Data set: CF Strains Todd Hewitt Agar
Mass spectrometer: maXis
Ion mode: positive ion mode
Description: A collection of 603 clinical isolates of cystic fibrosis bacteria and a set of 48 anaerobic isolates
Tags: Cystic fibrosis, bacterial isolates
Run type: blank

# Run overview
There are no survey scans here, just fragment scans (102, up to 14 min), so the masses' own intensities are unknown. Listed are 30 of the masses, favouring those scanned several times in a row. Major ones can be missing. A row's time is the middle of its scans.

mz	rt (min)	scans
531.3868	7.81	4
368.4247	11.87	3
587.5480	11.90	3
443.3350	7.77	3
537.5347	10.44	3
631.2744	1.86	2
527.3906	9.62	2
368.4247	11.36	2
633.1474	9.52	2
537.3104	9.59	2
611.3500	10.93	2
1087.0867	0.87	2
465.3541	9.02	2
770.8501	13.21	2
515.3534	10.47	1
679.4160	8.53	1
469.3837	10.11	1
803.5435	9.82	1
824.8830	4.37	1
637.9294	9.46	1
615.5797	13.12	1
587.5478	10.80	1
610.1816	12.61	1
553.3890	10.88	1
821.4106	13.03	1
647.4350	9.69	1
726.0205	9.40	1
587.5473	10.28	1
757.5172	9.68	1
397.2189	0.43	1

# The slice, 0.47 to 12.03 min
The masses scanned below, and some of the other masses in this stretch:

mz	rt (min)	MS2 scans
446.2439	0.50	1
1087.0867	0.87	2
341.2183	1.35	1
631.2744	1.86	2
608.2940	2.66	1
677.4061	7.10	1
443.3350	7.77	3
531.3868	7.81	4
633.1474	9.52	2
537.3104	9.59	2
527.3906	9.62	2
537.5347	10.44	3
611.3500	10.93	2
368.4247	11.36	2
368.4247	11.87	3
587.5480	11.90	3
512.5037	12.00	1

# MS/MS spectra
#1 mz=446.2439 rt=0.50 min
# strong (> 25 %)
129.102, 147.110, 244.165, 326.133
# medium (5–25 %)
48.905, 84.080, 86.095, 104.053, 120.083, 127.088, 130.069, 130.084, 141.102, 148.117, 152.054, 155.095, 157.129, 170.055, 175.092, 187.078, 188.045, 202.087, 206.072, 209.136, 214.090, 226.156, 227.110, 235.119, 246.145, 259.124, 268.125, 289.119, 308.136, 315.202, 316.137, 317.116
C19H36N5O5S+; most likely C19H35N5O5S as [M+H]+. No structure assigned. Likely class: Polypeptides. A better scan would help confirm this.
Candidates for C19H35N5O5S [M+H]+, with the chance of each: 19% CSCCC(N)C(=O)NC(C)C(=O)N1CCCC1C(=O)NC(CCCCN)C(=O)O (in silico); 81% none of these
Annotated peaks: 317.116 = C13H21N2O5S+; 315.202 = C14H27N4O4+; 308.136 = C10H22N5O4S+; 246.145 = C10H20N3O4+; 244.165 = C11H22N3O3+; 235.119 = C11H15N4O2+; 227.110 = C12H19O2S+; 214.090 = C10H16NO2S+; 209.136 = C13H21S+; 202.087 = C12H12NO2+; 187.078 = C9H15O2S+; 170.055 = C6H8N3O3+; 152.054 = C4H10NO5+; 141.102 = C7H13N2O+; 130.069 = C6H12NS+; 129.102 = C6H13N2O+; 120.083 = C5H14NS+; 104.053 = C4H10NS+; 86.095 = C5H12N+; 84.080 = C5H10N+

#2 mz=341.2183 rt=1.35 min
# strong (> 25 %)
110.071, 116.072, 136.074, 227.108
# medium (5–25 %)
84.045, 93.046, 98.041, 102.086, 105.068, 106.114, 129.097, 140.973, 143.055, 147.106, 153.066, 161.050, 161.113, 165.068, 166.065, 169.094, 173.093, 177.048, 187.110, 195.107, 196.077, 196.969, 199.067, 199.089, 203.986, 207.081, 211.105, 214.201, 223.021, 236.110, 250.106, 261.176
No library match. No confident formula. Fragments with one fitting formula: 84.045 C4H6NO+. Often a marker: 84.045 (glutamate or glutamine fragment); isomers are possible.

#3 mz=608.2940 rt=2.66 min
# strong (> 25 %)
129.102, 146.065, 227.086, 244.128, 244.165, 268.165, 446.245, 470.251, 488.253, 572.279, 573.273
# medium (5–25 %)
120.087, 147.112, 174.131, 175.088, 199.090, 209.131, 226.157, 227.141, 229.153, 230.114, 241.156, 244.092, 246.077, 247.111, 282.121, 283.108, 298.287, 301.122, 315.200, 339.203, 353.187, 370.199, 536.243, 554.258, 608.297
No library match. No confident formula. Neutral losses: 3 H2O to 554.258. Fragments with one fitting formula: 147.112 C6H15N2O2+.

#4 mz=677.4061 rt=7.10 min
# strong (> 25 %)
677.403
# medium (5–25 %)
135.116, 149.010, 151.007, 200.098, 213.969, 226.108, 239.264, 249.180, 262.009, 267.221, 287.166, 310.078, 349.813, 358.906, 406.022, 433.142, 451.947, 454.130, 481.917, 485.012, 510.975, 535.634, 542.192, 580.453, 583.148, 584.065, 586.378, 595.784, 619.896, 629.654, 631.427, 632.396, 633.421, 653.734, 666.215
Best ion formula, uncertain: C34H61O13+. A better scan would help confirm this. Much of the strong signal is not assigned to this ion.

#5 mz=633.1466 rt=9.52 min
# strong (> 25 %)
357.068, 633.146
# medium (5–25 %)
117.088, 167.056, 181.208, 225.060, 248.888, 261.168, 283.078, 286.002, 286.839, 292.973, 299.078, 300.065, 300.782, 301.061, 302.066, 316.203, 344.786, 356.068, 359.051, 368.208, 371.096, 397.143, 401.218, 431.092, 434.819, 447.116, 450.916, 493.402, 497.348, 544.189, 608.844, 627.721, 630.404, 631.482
Best ion formula, uncertain: C27H30NaO16+. Another ion of the same compound would help confirm this.

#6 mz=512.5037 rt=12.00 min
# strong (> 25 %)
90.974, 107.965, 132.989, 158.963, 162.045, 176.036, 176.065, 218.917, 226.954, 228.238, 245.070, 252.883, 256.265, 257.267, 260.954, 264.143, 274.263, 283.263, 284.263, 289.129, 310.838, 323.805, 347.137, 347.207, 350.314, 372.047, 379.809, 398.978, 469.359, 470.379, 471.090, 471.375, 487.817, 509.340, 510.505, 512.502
Best ion formula, uncertain: C32H66NO3+. Much of the strong signal is not assigned to this ion.

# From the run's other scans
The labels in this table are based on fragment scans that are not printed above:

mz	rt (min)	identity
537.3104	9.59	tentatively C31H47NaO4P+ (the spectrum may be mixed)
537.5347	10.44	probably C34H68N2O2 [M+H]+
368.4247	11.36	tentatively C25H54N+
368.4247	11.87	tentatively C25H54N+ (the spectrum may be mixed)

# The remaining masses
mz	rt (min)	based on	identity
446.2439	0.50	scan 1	probably C19H35N5O5S [M+H]+
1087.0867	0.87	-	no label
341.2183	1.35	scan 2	no label
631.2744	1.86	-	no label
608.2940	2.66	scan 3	no label
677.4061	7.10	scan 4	tentatively C34H61O13+ (the spectrum may be mixed)
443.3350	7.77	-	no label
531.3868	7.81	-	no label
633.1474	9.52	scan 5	tentatively C27H30NaO16+
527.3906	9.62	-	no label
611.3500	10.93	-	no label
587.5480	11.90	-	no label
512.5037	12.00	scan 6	tentatively C32H66NO3+ (the spectrum may be mixed)